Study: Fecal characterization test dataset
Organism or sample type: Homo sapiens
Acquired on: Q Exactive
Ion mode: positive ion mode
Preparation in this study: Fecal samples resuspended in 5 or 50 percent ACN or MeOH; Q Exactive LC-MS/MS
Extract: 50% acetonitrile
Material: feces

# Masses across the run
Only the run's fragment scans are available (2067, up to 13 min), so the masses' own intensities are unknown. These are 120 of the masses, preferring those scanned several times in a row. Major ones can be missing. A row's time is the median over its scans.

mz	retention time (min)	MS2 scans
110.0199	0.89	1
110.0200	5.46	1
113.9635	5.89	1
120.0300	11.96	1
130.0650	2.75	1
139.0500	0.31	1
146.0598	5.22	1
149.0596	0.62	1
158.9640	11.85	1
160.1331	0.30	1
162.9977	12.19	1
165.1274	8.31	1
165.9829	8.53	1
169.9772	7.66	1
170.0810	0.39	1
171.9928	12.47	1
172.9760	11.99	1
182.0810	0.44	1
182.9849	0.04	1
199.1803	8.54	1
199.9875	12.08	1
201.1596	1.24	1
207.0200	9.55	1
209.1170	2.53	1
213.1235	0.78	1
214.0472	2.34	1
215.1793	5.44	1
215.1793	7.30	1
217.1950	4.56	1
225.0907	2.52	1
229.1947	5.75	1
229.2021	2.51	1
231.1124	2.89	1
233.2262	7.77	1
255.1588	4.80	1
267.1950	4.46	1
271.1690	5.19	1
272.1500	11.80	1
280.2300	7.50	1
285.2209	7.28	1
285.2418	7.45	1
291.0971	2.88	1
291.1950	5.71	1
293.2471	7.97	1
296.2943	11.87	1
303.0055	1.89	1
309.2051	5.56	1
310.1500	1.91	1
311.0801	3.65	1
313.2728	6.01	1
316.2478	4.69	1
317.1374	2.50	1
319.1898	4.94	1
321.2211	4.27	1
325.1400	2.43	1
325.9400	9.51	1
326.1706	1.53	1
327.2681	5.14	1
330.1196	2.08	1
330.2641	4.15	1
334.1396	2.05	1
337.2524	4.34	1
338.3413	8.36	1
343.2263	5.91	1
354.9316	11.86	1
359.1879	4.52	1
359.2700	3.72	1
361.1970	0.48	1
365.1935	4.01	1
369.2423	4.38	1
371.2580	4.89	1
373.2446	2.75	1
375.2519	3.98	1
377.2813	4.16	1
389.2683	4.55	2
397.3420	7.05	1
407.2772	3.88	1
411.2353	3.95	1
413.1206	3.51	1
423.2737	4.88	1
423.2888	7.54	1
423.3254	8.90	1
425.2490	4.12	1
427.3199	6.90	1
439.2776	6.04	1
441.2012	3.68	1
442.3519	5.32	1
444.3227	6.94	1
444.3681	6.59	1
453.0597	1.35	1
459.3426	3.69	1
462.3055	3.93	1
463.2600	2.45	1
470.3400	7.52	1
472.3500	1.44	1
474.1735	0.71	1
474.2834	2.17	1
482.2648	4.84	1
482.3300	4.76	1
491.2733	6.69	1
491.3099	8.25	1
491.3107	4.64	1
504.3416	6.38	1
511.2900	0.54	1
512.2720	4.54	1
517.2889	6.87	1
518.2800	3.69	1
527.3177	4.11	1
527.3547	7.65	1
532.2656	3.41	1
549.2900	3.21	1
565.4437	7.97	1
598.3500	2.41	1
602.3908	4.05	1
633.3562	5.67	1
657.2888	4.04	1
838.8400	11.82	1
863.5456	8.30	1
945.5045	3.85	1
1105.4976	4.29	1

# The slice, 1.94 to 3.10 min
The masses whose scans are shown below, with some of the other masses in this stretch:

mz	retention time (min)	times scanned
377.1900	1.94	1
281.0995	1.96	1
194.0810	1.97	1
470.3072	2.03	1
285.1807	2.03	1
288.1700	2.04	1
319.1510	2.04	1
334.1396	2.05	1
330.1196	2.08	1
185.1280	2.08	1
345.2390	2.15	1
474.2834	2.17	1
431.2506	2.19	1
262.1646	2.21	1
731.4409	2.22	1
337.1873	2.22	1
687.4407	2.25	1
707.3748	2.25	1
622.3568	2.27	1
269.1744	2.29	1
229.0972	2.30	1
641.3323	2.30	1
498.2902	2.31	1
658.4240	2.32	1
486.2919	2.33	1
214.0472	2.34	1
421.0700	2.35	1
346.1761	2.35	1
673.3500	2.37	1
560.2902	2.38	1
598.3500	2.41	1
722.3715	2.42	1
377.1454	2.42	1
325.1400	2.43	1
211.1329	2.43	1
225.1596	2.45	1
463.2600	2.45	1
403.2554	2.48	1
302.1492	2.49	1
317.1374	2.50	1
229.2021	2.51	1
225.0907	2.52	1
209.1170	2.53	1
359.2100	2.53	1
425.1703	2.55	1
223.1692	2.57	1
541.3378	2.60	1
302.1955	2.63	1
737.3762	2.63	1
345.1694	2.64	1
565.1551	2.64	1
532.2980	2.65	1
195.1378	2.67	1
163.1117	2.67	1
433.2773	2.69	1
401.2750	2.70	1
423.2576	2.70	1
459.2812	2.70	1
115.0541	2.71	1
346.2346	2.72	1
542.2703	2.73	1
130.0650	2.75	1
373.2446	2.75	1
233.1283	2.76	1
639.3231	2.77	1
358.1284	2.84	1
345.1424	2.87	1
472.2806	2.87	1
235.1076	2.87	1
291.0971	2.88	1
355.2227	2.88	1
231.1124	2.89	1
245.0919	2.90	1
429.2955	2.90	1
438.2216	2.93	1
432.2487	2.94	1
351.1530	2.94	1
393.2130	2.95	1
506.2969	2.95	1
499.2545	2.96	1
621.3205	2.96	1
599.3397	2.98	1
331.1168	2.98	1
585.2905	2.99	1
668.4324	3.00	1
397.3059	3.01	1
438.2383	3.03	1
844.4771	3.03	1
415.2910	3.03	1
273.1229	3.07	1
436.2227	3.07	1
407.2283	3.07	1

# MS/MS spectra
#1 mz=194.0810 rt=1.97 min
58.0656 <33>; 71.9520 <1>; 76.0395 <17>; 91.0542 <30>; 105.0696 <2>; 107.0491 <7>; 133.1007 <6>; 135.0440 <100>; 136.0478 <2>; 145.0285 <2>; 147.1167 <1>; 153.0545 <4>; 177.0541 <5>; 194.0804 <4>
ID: Tentative composition C10H12NO3+. This ion alone may not settle the call. Estimated probability 0.76.
Peak assignments: 58.0656 C3H8N+ loss of C7H4O3; 76.0395 C2H6NO2+ loss of C8H6O; 91.0542 C7H7+ loss of C3H5NO3; 107.0491 C7H7O+ loss of C3H5NO2; 135.0440 C8H7O2+ loss of C2H5NO; 177.0541 C10H9O3+ loss of NH3; 194.0804 C10H12NO3+ (precursor)

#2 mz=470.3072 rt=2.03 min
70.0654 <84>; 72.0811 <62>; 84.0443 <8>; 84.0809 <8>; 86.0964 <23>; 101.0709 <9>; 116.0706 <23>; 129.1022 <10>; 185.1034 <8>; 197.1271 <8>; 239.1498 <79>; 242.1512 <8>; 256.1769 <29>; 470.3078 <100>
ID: C21H40N7O5+; most likely C21H39N7O5 as [M+H]+. No structure assigned. Estimated probability 0.95. Class: Polypeptides.
Peak assignments: 70.0654 C4H8N+; 72.0811 C4H10N+; 84.0443 C4H6NO+; 84.0809 C5H10N+; 86.0964 C5H12N+; 101.0709 C4H9N2O+; 116.0706 C5H10NO2+; 129.1022 C6H13N2O+; 185.1034 C7H13N4O2+; 239.1498 C11H19N4O2+; 256.1769 C11H22N5O2+; 470.3078 C21H40N7O5+ (precursor)
Candidates for C21H39N7O5 [M+H]+, with the chance of each: CC(C)C(N)C(=O)NC(CCCNC(=N)N)C(=O)NC(C(=O)N1CCCC1C(=O)O)C(C)C (in silico) 0.15; something else 0.85

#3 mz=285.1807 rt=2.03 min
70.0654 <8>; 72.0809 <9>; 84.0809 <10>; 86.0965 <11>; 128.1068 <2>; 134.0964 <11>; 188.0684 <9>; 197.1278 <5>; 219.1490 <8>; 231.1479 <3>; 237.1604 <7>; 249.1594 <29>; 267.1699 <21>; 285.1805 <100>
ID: Composition C14H25N2O4+; not identified further. Estimated probability 0.99.
Peak assignments: 70.0654 C4H8N+; 72.0809 C4H10N+; 84.0809 C5H10N+; 86.0965 C5H12N+ loss of C9H13NO4; 128.1068 C7H14NO+ loss of C7H11NO3; 134.0964 C9H12N+ loss of C5H13NO4; 197.1278 C10H17N2O2+ loss of C4H8O2; 219.1490 C13H19N2O+; 237.1604 C13H21N2O2+ loss of CH4O2; 249.1594 C14H21N2O2+ loss of 2 H2O; 267.1699 C14H23N2O3+ loss of H2O; 285.1805 C14H25N2O4+ (precursor)

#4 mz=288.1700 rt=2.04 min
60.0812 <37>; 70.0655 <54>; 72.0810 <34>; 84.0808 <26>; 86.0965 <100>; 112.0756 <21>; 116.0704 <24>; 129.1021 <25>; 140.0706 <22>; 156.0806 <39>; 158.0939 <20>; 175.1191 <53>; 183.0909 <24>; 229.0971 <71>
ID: Mass differences fit C3H9N to 229.0971. Low-mass fragments fit 156.0806 C11H10N+, 140.0706 C7H10NO2+, 129.1021 C6H13N2O+, 116.0704 C5H10NO2+, 112.0756 C6H10NO+, 86.0965 C5H12N+, 84.0808 C5H10N+, 72.0810 C4H10N+, 70.0655 C4H8N+, 60.0812 C3H10N+. Candidate ion formulas, none certain: C16H22N3O2+ 0.47. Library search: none.

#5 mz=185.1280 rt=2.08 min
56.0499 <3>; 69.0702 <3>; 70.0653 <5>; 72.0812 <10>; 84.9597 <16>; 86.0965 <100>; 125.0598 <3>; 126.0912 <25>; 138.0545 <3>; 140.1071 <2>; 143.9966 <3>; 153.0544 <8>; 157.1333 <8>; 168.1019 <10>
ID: Composition C9H17N2O2+; not identified further. Estimated probability 0.99.
Peak assignments: 70.0653 C4H8N+ loss of C5H9NO2; 72.0812 C4H10N+ loss of C5H7NO2; 86.0965 C5H12N+ loss of C4H5NO2; 126.0912 C7H12NO+ loss of C2H5NO; 157.1333 C8H17N2O+ loss of CO; 168.1019 C9H14NO2+ loss of NH3

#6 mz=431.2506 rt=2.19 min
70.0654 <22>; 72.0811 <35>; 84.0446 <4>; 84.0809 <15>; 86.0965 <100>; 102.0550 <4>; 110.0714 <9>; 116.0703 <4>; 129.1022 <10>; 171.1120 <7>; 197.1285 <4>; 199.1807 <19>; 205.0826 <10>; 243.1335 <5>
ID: [M+H]+ of C19H34N4O7; a weak lead is CCC(C)C(N)C(=O)NC(C)C(=O)NC(C(=O)NC(CCC(=O)O)C(=O)O)C(C)C or something close to it. Estimated probability 0.51.
Peak assignments: 70.0654 C4H8N+; 72.0811 C4H10N+; 84.0446 C4H6NO+; 84.0809 C5H10N+; 86.0965 C5H12N+; 102.0550 C4H8NO2+; 110.0714 C5H8N3+; 116.0703 C5H10NO2+; 129.1022 C6H13N2O+; 171.1120 C8H15N2O2+; 197.1285 C10H17N2O2+; 199.1807 C11H23N2O+; 205.0826 C7H13N2O5+; 243.1335 C11H19N2O4+ loss of C8H16N2O3

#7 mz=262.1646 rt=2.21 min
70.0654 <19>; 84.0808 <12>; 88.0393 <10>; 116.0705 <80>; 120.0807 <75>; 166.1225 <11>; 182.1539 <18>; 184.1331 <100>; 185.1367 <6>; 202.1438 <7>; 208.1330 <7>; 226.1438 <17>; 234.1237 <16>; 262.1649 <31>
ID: C12H24NO5+; most likely C12H23NO5 as [M+H]+. No structure assigned. Estimated probability 0.99.
Peak assignments: 70.0654 C4H8N+ loss of C8H16O5; 84.0808 C5H10N+ loss of C7H14O5; 88.0393 C3H6NO2+ loss of C9H18O3; 116.0705 C5H10NO2+ loss of C7H14O3; 120.0807 C8H10N+; 166.1225 C10H16NO+; 182.1539 C11H20NO+ loss of CH4O4; 184.1331 C10H18NO2+ loss of C2H6O3; 202.1438 C10H20NO3+ loss of C2H4O2; 208.1330 C12H18NO2+ loss of 3 H2O; 226.1438 C12H20NO3+ loss of 2 H2O; 262.1649 C12H24NO5+ (precursor)

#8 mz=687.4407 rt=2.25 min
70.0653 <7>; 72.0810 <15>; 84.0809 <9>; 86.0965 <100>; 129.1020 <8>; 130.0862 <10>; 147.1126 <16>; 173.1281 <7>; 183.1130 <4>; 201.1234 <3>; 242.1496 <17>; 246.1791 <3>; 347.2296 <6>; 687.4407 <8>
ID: Composition C31H59N8O9+; not identified further. Estimated probability 0.92. Class: Carboxylic acids and derivatives.
Peak assignments: 70.0653 C4H8N+; 72.0810 C4H10N+; 84.0809 C5H10N+; 86.0965 C5H12N+; 129.1020 C6H13N2O+; 130.0862 C6H12NO2+; 147.1126 C6H15N2O2+; 173.1281 C8H17N2O2+; 242.1496 C11H20N3O3+; 687.4407 C31H59N8O9+ (precursor)

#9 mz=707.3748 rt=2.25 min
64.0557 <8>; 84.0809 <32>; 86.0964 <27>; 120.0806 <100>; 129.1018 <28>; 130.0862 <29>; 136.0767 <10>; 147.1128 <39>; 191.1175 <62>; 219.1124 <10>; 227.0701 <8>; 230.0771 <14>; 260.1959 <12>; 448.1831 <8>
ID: Low-mass fragments fit 147.1128 C6H15N2O2+, 130.0862 C6H12NO2+, 120.0806 C8H10N+, 86.0964 C5H12N+, 84.0809 C5H10N+. No confident formula. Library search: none.

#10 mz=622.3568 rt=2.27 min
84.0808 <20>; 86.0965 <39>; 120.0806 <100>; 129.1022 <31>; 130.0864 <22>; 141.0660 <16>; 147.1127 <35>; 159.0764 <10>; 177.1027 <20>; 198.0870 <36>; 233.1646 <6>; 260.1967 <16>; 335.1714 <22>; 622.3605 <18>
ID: C29H48N7O8+; most likely C29H47N7O8 as [M+H]+. No structure assigned. Estimated probability 0.97. Class: Polypeptides.
Peak assignments: 84.0808 C5H10N+; 86.0965 C5H12N+; 120.0806 C8H10N+; 129.1022 C6H13N2O+; 130.0864 C6H12NO2+; 141.0660 C6H9N2O2+; 147.1127 C6H15N2O2+; 159.0764 C6H11N2O3+; 177.1027 C10H13N2O+; 198.0870 C8H12N3O3+; 233.1646 C14H21N2O+; 260.1967 C12H26N3O3+; 622.3605 C29H48N7O8+ (precursor)
Candidates for C29H47N7O8 [M+H]+, with the chance of each: CC(C)CC(NC(=O)C(Cc1ccccc1)NC(=O)CNC(=O)C(CO)NC(=O)C(C)N)C(=O)NC(CCCCN)C(=O)O (in silico) 0.11; something else 0.89

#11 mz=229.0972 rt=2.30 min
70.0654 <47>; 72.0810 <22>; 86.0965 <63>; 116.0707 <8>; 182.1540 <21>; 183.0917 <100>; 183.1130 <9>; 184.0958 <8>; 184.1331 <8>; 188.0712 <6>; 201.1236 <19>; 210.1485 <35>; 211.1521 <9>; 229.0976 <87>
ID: Composition C13H13N2O2+; not identified further.

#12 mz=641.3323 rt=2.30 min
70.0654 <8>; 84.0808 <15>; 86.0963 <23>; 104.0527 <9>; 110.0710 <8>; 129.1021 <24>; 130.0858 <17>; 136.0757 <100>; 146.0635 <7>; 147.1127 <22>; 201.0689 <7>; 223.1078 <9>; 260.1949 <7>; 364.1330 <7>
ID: C29H49N6O8S+; most likely C29H48N6O8S as [M+H]+. No structure assigned. Estimated probability 0.97. Class: Polypeptides.
Peak assignments: 70.0654 C4H8N+; 84.0808 C5H10N+; 86.0963 C5H12N+; 104.0527 C4H10NS+; 110.0710 C5H8N3+; 129.1021 C6H13N2O+; 130.0858 C6H12NO2+; 136.0757 C8H10NO+; 146.0635 C6H12NOS+; 147.1127 C6H15N2O2+; 223.1078 C11H15N2O3+; 364.1330 C17H22N3O4S+

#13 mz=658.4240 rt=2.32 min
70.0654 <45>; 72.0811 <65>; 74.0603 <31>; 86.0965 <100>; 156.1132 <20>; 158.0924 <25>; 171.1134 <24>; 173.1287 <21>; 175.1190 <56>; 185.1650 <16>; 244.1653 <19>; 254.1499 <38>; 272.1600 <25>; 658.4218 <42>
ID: C29H56N9O8+; most likely C29H55N9O8 as [M+H]+. No structure assigned. Estimated probability 0.97.
Peak assignments: 70.0654 C4H8N+; 72.0811 C4H10N+; 74.0603 C3H8NO+; 86.0965 C5H12N+; 156.1132 C7H14N3O+; 158.0924 C6H12N3O2+; 171.1134 C8H15N2O2+; 173.1287 C8H17N2O2+; 175.1190 C6H15N4O2+; 185.1650 C10H21N2O+; 244.1653 C11H22N3O3+; 254.1499 C12H20N3O3+; 272.1600 C12H22N3O4+; 658.4218 C29H56N9O8+ (precursor)

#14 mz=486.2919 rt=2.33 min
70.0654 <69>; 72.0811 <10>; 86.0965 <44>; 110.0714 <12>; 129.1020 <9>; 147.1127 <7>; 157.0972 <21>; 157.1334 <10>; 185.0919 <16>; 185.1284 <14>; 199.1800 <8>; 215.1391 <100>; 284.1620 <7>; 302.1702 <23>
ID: C22H40N5O7+; most likely C22H39N5O7 as [M+H]+. No structure assigned. Estimated probability 0.98. Class: Polypeptides.
Peak assignments: 70.0654 C4H8N+; 72.0811 C4H10N+; 86.0965 C5H12N+; 110.0714 C5H8N3+; 129.1020 C6H13N2O+; 147.1127 C6H15N2O2+; 157.0972 C7H13N2O2+; 157.1334 C8H17N2O+; 185.0919 C8H13N2O3+; 185.1284 C9H17N2O2+; 199.1800 C11H23N2O+; 215.1391 C10H19N2O3+; 302.1702 C13H24N3O5+ loss of C9H16N2O2
Candidates for C22H39N5O7 [M+H]+, with the chance of each: CC(C)CC(NC(=O)C(C)N)C(=O)NC(CO)C(=O)N1CCCC1C(=O)NC(C(=O)O)C(C)C (in silico) 0.06; CC(C)CC(N)C(=O)NC(C)C(=O)NC(CO)C(=O)N1CCCC1C(=O)NC(C(=O)O)C(C)C (in silico) 0.06; something else 0.88

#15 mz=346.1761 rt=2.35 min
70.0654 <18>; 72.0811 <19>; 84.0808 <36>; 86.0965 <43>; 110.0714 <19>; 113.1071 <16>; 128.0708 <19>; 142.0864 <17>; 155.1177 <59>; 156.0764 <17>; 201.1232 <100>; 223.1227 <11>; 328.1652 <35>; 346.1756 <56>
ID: Tentative composition C18H24N3O4+. Estimated probability 0.70.
Peak assignments: 70.0654 C4H8N+; 72.0811 C4H10N+; 84.0808 C5H10N+; 86.0965 C5H12N+; 110.0714 C5H8N3+; 113.1071 C6H13N2+; 128.0708 C6H10NO2+; 142.0864 C7H12NO2+; 155.1177 C8H15N2O+ loss of C10H9NO3; 156.0764 C6H10N3O2+ loss of C12H14O2; 201.1232 C9H17N2O3+ loss of C9H7NO; 223.1227 C15H15N2+ loss of C3H9NO4; 328.1652 C18H22N3O3+ loss of H2O; 346.1756 C18H24N3O4+ (precursor)
Candidates for C18H23N3O4 [M+H]+, with the chance of each: CC(=O)NC(CCCCNCC(=O)c1c[nH]c2ccccc12)C(=O)O (in silico) 0.16; something else 0.84

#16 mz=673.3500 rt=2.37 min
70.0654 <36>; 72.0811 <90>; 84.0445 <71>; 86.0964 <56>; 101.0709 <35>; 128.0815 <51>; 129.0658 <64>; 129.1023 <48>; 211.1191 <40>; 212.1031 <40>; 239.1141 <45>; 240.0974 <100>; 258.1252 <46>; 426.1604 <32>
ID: C28H49N8O11+; most likely C28H48N8O11 as [M+H]+. No structure assigned. Estimated probability 0.97. Class: Polypeptides.
Peak assignments: 70.0654 C4H8N+; 72.0811 C4H10N+; 84.0445 C4H6NO+; 86.0964 C5H12N+; 101.0709 C4H9N2O+; 128.0815 C5H10N3O+; 129.0658 C5H9N2O2+; 129.1023 C6H13N2O+; 211.1191 C9H15N4O2+; 212.1031 C9H14N3O3+; 239.1141 C10H15N4O3+; 240.0974 C10H14N3O4+; 258.1252 C16H18O3+•

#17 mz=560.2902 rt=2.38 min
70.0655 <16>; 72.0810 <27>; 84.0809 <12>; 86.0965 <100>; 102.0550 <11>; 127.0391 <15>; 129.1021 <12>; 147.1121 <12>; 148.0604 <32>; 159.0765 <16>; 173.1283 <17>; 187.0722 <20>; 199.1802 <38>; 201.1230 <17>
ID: C24H42N5O10+; most likely C24H41N5O10 as [M+H]+. No structure assigned. Estimated probability 0.97. Class: Polypeptides.
Peak assignments: 70.0655 C4H8N+; 72.0810 C4H10N+; 84.0809 C5H10N+; 86.0965 C5H12N+; 102.0550 C4H8NO2+; 127.0391 C6H7O3+; 129.1021 C6H13N2O+; 147.1121 C6H15N2O2+; 148.0604 C5H10NO4+; 159.0765 C6H11N2O3+; 173.1283 C8H17N2O2+; 187.0722 C7H11N2O4+; 199.1802 C11H23N2O+; 201.1230 C9H17N2O3+

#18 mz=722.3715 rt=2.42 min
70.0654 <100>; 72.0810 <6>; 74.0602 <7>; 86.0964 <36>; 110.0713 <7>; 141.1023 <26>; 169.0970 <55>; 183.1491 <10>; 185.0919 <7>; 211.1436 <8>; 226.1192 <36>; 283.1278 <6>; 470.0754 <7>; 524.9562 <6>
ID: C33H52N7O11+; most likely C33H51N7O11 as [M+H]+. No structure assigned. Estimated probability 0.91. Class: Polypeptides.
Peak assignments: 70.0654 C4H8N+; 72.0810 C4H10N+; 74.0602 C3H8NO+; 86.0964 C5H12N+; 110.0713 C5H8N3+; 141.1023 C7H13N2O+; 169.0970 C8H13N2O2+; 183.1491 C10H19N2O+; 185.0919 C8H13N2O3+; 211.1436 C11H19N2O2+; 226.1192 C10H16N3O3+
Candidates for C33H51N7O11 [M+H]+, with the chance of each: CC(C)CC(N)C(=O)N1CCCC1C(=O)NC(C)C(=O)NCC(=O)NC(C(=O)NC(C(=O)NC(Cc1ccc(O)cc1)C(=O)O)C(C)O)C(C)O (in silico) 0.16; something else 0.84

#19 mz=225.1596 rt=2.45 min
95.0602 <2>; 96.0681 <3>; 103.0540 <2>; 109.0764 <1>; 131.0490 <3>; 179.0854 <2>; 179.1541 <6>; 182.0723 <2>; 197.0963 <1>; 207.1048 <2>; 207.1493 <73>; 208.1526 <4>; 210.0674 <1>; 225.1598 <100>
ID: C12H21N2O2+; most likely C12H20N2O2 as [M+H]+. No structure assigned. Estimated probability 0.95.
Peak assignments: 179.1541 C11H19N2+ loss of CH2O2; 207.1493 C12H19N2O+ loss of H2O; 225.1598 C12H21N2O2+ (precursor)
Candidates for C12H20N2O2 [M+H]+, with the chance of each: 8-(1-methylimidazol-2-yl)octanoic acid, Cn1ccnc1CCCCCCCC(=O)O 0.15; something else 0.85

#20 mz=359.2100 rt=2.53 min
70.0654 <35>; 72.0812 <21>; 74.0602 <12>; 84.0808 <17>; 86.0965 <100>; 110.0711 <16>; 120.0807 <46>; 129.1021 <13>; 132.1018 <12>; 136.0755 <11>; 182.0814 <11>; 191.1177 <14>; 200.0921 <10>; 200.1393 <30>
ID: Low-mass fragments fit 136.0755 C8H10NO+, 132.1018 C6H14NO2+, 129.1021 C6H13N2O+, 120.0807 C8H10N+, 110.0711 C5H8N3+, 86.0965 C5H12N+, 84.0808 C5H10N+, 74.0602 C3H8NO+, 72.0812 C4H10N+, 70.0654 C4H8N+. Candidate ion formulas, none certain: C16H31N4O3S+ 0.23. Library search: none.

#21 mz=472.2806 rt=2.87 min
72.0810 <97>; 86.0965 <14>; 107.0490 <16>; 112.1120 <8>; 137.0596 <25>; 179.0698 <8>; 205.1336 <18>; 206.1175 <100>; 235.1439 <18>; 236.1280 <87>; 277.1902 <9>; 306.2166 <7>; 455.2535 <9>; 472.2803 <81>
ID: C26H38N3O5+; most likely C26H37N3O5 as [M+H]+. No structure assigned. Estimated probability 0.94. Class: Phenols.
Peak assignments: 72.0810 C4H10N+; 86.0965 C5H12N+; 107.0490 C7H7O+; 112.1120 C7H14N+; 137.0596 C8H9O2+; 179.0698 C10H11O3+; 205.1336 C12H17N2O+; 206.1175 C12H16NO2+; 235.1439 C13H19N2O2+; 236.1280 C13H18NO3+; 277.1902 C16H25N2O2+ loss of C10H13NO3; 306.2166 C17H28N3O2+ loss of C9H10O3; 455.2535 C26H35N2O5+ loss of NH3; 472.2803 C26H38N3O5+ (precursor)
Candidates for C26H37N3O5 [M+H]+, with the chance of each: COc1cc(CCC(=O)NCCCN(CCCCN)C(=O)CCc2ccc(O)cc2)ccc1O (in silico) 0.12; COc1cc(CCC(=O)N(CCCCN)CCCNC(=O)CCc2ccc(O)cc2)ccc1O (in silico) 0.05; something else 0.83

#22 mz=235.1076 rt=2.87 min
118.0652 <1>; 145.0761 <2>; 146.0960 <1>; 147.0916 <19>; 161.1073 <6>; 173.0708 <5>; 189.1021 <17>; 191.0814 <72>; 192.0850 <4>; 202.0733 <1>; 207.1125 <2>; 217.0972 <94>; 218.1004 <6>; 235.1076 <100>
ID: Composition C12H15N2O3+; not identified further. Estimated probability 1.00.
Peak assignments: 147.0916 C9H11N2+ loss of C3H4O3; 161.1073 C10H13N2+ loss of C2H2O3; 173.0708 C10H9N2O+ loss of C2H6O2; 189.1021 C11H13N2O+ loss of CH2O2; 191.0814 C10H11N2O2+ loss of C2H4O; 217.0972 C12H13N2O2+ loss of H2O; 235.1076 C12H15N2O3+ (precursor)

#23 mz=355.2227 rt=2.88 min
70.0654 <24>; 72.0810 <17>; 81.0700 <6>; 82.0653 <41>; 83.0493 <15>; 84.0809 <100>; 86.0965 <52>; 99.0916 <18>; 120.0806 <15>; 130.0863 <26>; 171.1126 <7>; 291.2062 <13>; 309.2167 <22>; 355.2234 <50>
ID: C18H31N2O5+; most likely C18H30N2O5 as [M+H]+. No structure assigned. Estimated probability 0.74.
Peak assignments: 70.0654 C4H8N+; 72.0810 C4H10N+; 81.0700 C6H9+; 82.0653 C5H8N+; 83.0493 C5H7O+; 84.0809 C5H10N+; 86.0965 C5H12N+; 99.0916 C5H11N2+; 120.0806 C8H10N+; 130.0863 C6H12NO2+; 171.1126 C8H15N2O2+ loss of C10H16O3; 291.2062 C17H27N2O2+ loss of CH2O2 + H2O; 309.2167 C17H29N2O3+ loss of CH2O2; 355.2234 C18H31N2O5+ (precursor)

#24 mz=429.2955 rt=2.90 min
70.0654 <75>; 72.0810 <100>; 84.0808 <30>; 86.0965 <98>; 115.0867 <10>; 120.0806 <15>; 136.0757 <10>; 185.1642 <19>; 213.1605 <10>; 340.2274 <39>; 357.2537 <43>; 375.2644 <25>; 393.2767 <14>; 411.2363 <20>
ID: C22H41N2O6+; most likely C22H40N2O6 as [M+H]+. No structure assigned. Estimated probability 0.91.
Peak assignments: 70.0654 C4H8N+; 72.0810 C4H10N+; 84.0808 C5H10N+; 86.0965 C5H12N+; 115.0867 C5H11N2O+; 120.0806 C8H10N+; 136.0757 C8H10NO+; 185.1642 C10H21N2O+; 213.1605 C11H21N2O2+; 340.2274 C22H30NO2+; 357.2537 C22H33N2O2+; 375.2644 C22H35N2O3+ loss of 3 H2O

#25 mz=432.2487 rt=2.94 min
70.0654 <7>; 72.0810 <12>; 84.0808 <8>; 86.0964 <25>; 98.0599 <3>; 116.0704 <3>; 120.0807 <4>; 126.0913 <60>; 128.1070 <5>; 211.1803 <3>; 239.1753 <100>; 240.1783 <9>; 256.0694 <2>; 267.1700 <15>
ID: Composition C23H34N3O5+; not identified further. This ion alone may not settle the call. Estimated probability 0.92.
Peak assignments: 70.0654 C4H8N+; 72.0810 C4H10N+; 84.0808 C5H10N+; 86.0964 C5H12N+; 120.0807 C8H10N+; 126.0913 C7H12NO+; 128.1070 C7H14NO+; 239.1753 C13H23N2O2+ loss of C10H11NO3; 267.1700 C14H23N2O3+ loss of C9H11NO2

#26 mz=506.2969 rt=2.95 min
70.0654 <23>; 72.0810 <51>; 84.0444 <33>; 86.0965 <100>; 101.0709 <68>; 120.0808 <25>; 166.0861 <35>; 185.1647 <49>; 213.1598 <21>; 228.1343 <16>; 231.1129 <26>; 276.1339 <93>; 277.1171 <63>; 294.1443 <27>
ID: C25H40N5O6+; most likely C25H39N5O6 as [M+H]+. No structure assigned. Estimated probability 0.99. Class: Polypeptides.
Peak assignments: 70.0654 C4H8N+; 72.0810 C4H10N+; 84.0444 C4H6NO+; 86.0965 C5H12N+; 101.0709 C4H9N2O+; 120.0808 C8H10N+; 166.0861 C9H12NO2+; 185.1647 C10H21N2O+; 213.1598 C11H21N2O2+; 228.1343 C10H18N3O3+; 231.1129 C13H15N2O2+; 276.1339 C14H18N3O3+; 277.1171 C12H15N5O3+•; 294.1443 C14H20N3O4+
Candidates for C25H39N5O6 [M+H]+, with the chance of each: CCC(C)C(N)C(=O)NC(C(=O)NC(CCC(N)=O)C(=O)NC(Cc1ccccc1)C(=O)O)C(C)C (in silico) 0.20; something else 0.80

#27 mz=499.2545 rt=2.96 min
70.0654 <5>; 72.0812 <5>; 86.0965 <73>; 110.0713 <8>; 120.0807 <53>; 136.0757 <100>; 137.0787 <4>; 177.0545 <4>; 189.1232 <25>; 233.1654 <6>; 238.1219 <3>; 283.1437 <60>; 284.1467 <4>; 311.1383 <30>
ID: C26H35N4O6+; most likely C26H34N4O6 as [M+H]+. No structure assigned. Estimated probability 0.99. Class: Polypeptides.
Peak assignments: 70.0654 C4H8N+; 72.0812 C4H10N+; 86.0965 C5H12N+; 110.0713 C5H8N3+; 120.0807 C8H10N+; 136.0757 C8H10NO+; 177.0545 C10H9O3+; 189.1232 C8H17N2O3+; 233.1654 C14H21N2O+; 283.1437 C17H19N2O2+; 311.1383 C18H19N2O3+ loss of C8H16N2O3
Candidates for C26H34N4O6 [M+H]+, with the chance of each: CCC(C)C(NC(=O)C(Cc1ccccc1)NC(=O)C(N)Cc1ccc(O)cc1)C(=O)NCC(=O)O (in silico) 0.15; something else 0.85

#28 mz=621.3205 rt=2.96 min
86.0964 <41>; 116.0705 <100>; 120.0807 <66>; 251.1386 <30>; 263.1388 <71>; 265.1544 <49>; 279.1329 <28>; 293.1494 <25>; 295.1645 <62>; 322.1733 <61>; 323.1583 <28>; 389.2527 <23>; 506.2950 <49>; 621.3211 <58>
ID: C27H46N6NaO9+; most likely C27H46N6O9 as [M+Na]+. No structure assigned. This ion alone may not settle the call. Estimated probability 0.92.
Peak assignments: 86.0964 C5H12N+; 116.0705 C5H10NO2+; 120.0807 C8H10N+; 251.1386 C13H19N2O3+; 263.1388 C14H19N2O3+; 265.1544 C14H21N2O3+; 506.2950 C23H41N5NaO6+ loss of C4H5NO3; 621.3211 C27H46N6NaO9+ (precursor)

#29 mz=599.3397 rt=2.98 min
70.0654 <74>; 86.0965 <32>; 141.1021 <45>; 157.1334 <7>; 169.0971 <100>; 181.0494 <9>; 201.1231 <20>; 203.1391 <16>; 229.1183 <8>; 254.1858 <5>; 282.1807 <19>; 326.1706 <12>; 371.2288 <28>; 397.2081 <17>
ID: Comes out with scan 28, and together they fit one molecule, C27H46N6O9, as [M+Na]+ there and [M+H]+ here. So this ion is probably C27H47N6O9+.
Peak assignments: 70.0654 C4H8N+; 86.0965 C5H12N+; 141.1021 C7H13N2O+; 157.1334 C8H17N2O+; 169.0971 C8H13N2O2+; 181.0494 C9H9O4+; 201.1231 C9H17N2O3+; 203.1391 C9H19N2O3+; 229.1183 C10H17N2O4+; 254.1858 C13H24N3O2+; 282.1807 C14H24N3O3+; 326.1706 C15H24N3O5+; 397.2081 C18H29N4O6+

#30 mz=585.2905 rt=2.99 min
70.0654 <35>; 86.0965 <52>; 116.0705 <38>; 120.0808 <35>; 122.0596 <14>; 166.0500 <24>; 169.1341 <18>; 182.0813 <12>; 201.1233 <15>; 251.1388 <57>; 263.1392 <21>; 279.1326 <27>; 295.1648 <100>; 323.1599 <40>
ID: Low-mass fragments fit 169.1341 C9H17N2O+, 120.0808 C8H10N+, 116.0705 C5H10NO2+, 86.0965 C5H12N+, 70.0654 C4H8N+. No confident formula. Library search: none.

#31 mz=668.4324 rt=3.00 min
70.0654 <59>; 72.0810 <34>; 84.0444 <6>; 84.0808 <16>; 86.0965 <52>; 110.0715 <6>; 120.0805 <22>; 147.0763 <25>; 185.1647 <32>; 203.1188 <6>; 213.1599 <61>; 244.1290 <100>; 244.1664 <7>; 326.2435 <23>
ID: C32H58N7O8+; most likely C32H57N7O8 as [M+H]+. No structure assigned. Estimated probability 0.91.
Peak assignments: 70.0654 C4H8N+; 72.0810 C4H10N+; 84.0444 C4H6NO+; 84.0808 C5H10N+; 86.0965 C5H12N+; 110.0715 C5H8N3+; 120.0805 C8H10N+; 147.0763 C5H11N2O3+; 185.1647 C10H21N2O+; 203.1188 C12H15N2O+; 213.1599 C11H21N2O2+; 244.1290 C10H18N3O4+; 244.1664 C11H22N3O3+; 326.2435 C17H32N3O3+

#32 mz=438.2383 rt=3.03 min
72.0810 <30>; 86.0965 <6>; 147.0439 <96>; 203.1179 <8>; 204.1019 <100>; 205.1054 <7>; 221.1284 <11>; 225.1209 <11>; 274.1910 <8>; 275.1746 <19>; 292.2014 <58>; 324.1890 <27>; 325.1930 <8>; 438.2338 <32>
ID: Formula C25H31N3O4, ion [M+H]+. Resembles Dicoumaroyl Spermidine (O=C(C=Cc1ccc(O)cc1)NCCCCNCCCNC(=O)C=Cc1ccc(O)cc1) but not peak for peak; possibly an isomer.
Peak assignments: 72.0810 C4H10N+; 147.0439 C9H7O2+; 203.1179 C12H15N2O+; 204.1019 C12H14NO2+; 221.1284 C12H17N2O2+; 274.1910 C16H24N3O+ loss of C9H8O3; 275.1746 C16H23N2O2+ loss of C9H9NO2; 292.2014 C16H26N3O2+ loss of C9H6O2; 438.2338 C25H32N3O4+ (precursor)

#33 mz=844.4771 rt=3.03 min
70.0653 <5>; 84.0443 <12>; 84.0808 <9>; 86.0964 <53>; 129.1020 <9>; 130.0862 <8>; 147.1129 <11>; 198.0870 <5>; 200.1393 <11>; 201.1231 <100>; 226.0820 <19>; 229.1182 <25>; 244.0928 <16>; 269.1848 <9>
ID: Composition C37H66N9O13+; not identified further. Estimated probability 0.95.
Peak assignments: 70.0653 C4H8N+; 84.0443 C4H6NO+; 84.0808 C5H10N+; 86.0964 C5H12N+; 129.1020 C6H13N2O+; 130.0862 C6H12NO2+; 147.1129 C6H15N2O2+; 198.0870 C8H12N3O3+; 200.1393 C9H18N3O2+; 201.1231 C9H17N2O3+; 226.0820 C9H12N3O4+; 229.1182 C10H17N2O4+; 244.0928 C9H14N3O5+

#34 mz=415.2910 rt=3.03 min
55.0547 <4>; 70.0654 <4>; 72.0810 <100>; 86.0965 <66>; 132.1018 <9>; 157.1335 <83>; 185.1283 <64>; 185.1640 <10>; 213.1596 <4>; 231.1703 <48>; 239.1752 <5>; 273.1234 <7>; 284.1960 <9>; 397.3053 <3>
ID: C20H39N4O5+; most likely C20H38N4O5 as [M+H]+. No structure assigned. Estimated probability 0.99. Class: Polypeptides.
Peak assignments: 55.0547 C4H7+; 70.0654 C4H8N+; 72.0810 C4H10N+; 86.0965 C5H12N+; 132.1018 C6H14NO2+; 157.1335 C8H17N2O+; 185.1283 C9H17N2O2+; 185.1640 C10H21N2O+; 231.1703 C11H23N2O3+ loss of C9H16N2O2; 239.1752 C13H23N2O2+ loss of C7H16N2O3; 284.1960 C14H26N3O3+ loss of C6H13NO2
Candidates for C20H38N4O5 [M+H]+, with the chance of each: CCC(C)C(NC(=O)C(NC(=O)C(NC(=O)C(C)N)C(C)CC)C(C)C)C(=O)O (in silico) 0.07; CCC(C)C(NC(=O)C(C)N)C(=O)NC(C(=O)NC(CC(C)C)C(=O)O)C(C)C (in silico) 0.03; something else 0.90

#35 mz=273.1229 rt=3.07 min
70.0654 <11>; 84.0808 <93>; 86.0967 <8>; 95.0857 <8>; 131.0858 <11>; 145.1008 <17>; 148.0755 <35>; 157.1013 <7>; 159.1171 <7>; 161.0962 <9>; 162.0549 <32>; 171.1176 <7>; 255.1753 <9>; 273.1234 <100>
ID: Composition C15H17N2O3+; not identified further. Estimated probability 0.98.
Peak assignments: 70.0654 C4H8N+; 84.0808 C5H10N+ loss of C10H7NO3; 86.0967 C5H12N+ loss of C10H5NO3; 95.0857 C7H11+ loss of C8H6N2O3; 131.0858 C10H11+ loss of C5H6N2O3; 145.1008 C11H13+ loss of C4H4N2O3; 148.0755 C9H10NO+ loss of C6H7NO2; 157.1013 C12H13+ loss of C3H4N2O3; 159.1171 C12H15+ loss of C3H2N2O3; 161.0962 C11H13O+ loss of C4H4N2O2; 162.0549 C9H8NO2+ loss of C6H9NO; 171.1176 C13H15+ loss of C2H2N2O3; 273.1234 C15H17N2O3+ (precursor)

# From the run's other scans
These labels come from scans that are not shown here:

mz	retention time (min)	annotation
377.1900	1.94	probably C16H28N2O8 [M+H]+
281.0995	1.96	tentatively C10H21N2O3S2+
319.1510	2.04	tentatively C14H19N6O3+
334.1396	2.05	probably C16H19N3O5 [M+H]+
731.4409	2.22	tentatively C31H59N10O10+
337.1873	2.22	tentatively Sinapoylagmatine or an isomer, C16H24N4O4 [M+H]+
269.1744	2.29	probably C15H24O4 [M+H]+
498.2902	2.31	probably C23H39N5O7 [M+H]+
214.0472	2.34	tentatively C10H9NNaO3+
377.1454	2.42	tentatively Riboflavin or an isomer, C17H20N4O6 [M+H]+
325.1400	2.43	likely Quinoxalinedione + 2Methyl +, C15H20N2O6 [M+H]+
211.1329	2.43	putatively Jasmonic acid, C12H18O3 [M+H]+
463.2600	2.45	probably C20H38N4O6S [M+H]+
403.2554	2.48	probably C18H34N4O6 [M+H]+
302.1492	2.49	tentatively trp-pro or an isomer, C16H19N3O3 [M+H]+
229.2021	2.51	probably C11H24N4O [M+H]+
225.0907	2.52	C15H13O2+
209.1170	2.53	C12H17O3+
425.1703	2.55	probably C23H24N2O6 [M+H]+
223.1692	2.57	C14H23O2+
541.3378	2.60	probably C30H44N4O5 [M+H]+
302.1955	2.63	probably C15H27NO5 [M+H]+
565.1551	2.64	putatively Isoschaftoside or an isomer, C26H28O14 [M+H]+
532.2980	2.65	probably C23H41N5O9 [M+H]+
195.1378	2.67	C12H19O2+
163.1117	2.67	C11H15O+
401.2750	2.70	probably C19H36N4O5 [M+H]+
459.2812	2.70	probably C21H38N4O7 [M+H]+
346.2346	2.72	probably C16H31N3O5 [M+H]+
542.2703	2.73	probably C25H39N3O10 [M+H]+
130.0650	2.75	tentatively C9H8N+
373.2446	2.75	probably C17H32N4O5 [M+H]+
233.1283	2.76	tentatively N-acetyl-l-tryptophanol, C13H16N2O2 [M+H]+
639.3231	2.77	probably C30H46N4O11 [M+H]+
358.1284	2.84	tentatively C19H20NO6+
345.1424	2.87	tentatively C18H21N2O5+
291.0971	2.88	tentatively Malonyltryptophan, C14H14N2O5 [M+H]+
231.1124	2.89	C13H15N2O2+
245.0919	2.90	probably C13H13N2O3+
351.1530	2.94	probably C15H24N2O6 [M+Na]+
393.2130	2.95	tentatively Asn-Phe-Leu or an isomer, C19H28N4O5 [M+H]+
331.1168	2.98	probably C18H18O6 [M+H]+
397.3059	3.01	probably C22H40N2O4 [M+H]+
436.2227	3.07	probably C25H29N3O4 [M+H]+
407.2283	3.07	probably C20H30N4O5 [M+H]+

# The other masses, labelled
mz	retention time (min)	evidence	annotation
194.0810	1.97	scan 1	tentatively C10H12NO3+
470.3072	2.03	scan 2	probably C21H39N7O5 [M+H]+
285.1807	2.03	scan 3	C14H25N2O4+
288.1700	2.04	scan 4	no label
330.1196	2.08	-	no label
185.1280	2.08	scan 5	C9H17N2O2+
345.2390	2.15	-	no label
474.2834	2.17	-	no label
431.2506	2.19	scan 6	tentatively CCC(C)C(N)C(=O)NC(C)C(=O)NC(C(=O)NC(CCC(=O)O)C(=O)O)C(C)C or an isomer, C19H34N4O7 [M+H]+
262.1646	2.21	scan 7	probably C12H23NO5 [M+H]+
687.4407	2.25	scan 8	C31H59N8O9+
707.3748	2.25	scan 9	no label
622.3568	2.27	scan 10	probably C29H47N7O8 [M+H]+
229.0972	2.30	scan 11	probably C13H13N2O2+
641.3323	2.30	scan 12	probably C29H48N6O8S [M+H]+
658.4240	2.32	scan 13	probably C29H55N9O8 [M+H]+
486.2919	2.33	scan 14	probably C22H39N5O7 [M+H]+
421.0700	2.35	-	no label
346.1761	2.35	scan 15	tentatively C18H24N3O4+
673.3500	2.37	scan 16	probably C28H48N8O11 [M+H]+
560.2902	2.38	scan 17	probably C24H41N5O10 [M+H]+
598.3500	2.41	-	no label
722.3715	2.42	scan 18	probably C33H51N7O11 [M+H]+
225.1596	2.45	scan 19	probably C12H20N2O2 [M+H]+
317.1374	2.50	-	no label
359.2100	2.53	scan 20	no label
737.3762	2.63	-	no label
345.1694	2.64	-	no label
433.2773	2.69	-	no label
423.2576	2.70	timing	probably [M+Na]+ of the molecule that gives 401.2750 (C19H36N4O5)
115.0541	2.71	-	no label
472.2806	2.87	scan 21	probably C26H37N3O5 [M+H]+
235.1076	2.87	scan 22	C12H15N2O3+
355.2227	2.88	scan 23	probably C18H30N2O5 [M+H]+
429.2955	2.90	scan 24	probably C22H40N2O6 [M+H]+
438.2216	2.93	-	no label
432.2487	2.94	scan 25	probably C23H34N3O5+
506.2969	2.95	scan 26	probably C25H39N5O6 [M+H]+
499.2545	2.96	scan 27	probably C26H34N4O6 [M+H]+
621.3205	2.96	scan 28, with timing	probably [M+Na]+ of the molecule that gives 599.3397 (C27H46N6O9)
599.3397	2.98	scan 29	probably C27H46N6O9 [M+H]+
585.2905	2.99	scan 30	no label
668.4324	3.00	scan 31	probably C32H57N7O8 [M+H]+
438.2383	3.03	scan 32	tentatively Dicoumaroyl Spermidine or an isomer, C25H31N3O4 [M+H]+
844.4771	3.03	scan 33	C37H66N9O13+
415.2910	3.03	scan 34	probably C20H38N4O5 [M+H]+
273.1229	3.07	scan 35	C15H17N2O3+

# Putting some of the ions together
- At 2.70 min, 2 masses probably come from one molecule, C19H36N4O5: 401.2750 [M+H]+ and 423.2576 [M+Na]+.
- At 2.98 min, 2 masses probably come from one molecule, C27H46N6O9: 599.3397 [M+H]+ and 621.3205 [M+Na]+.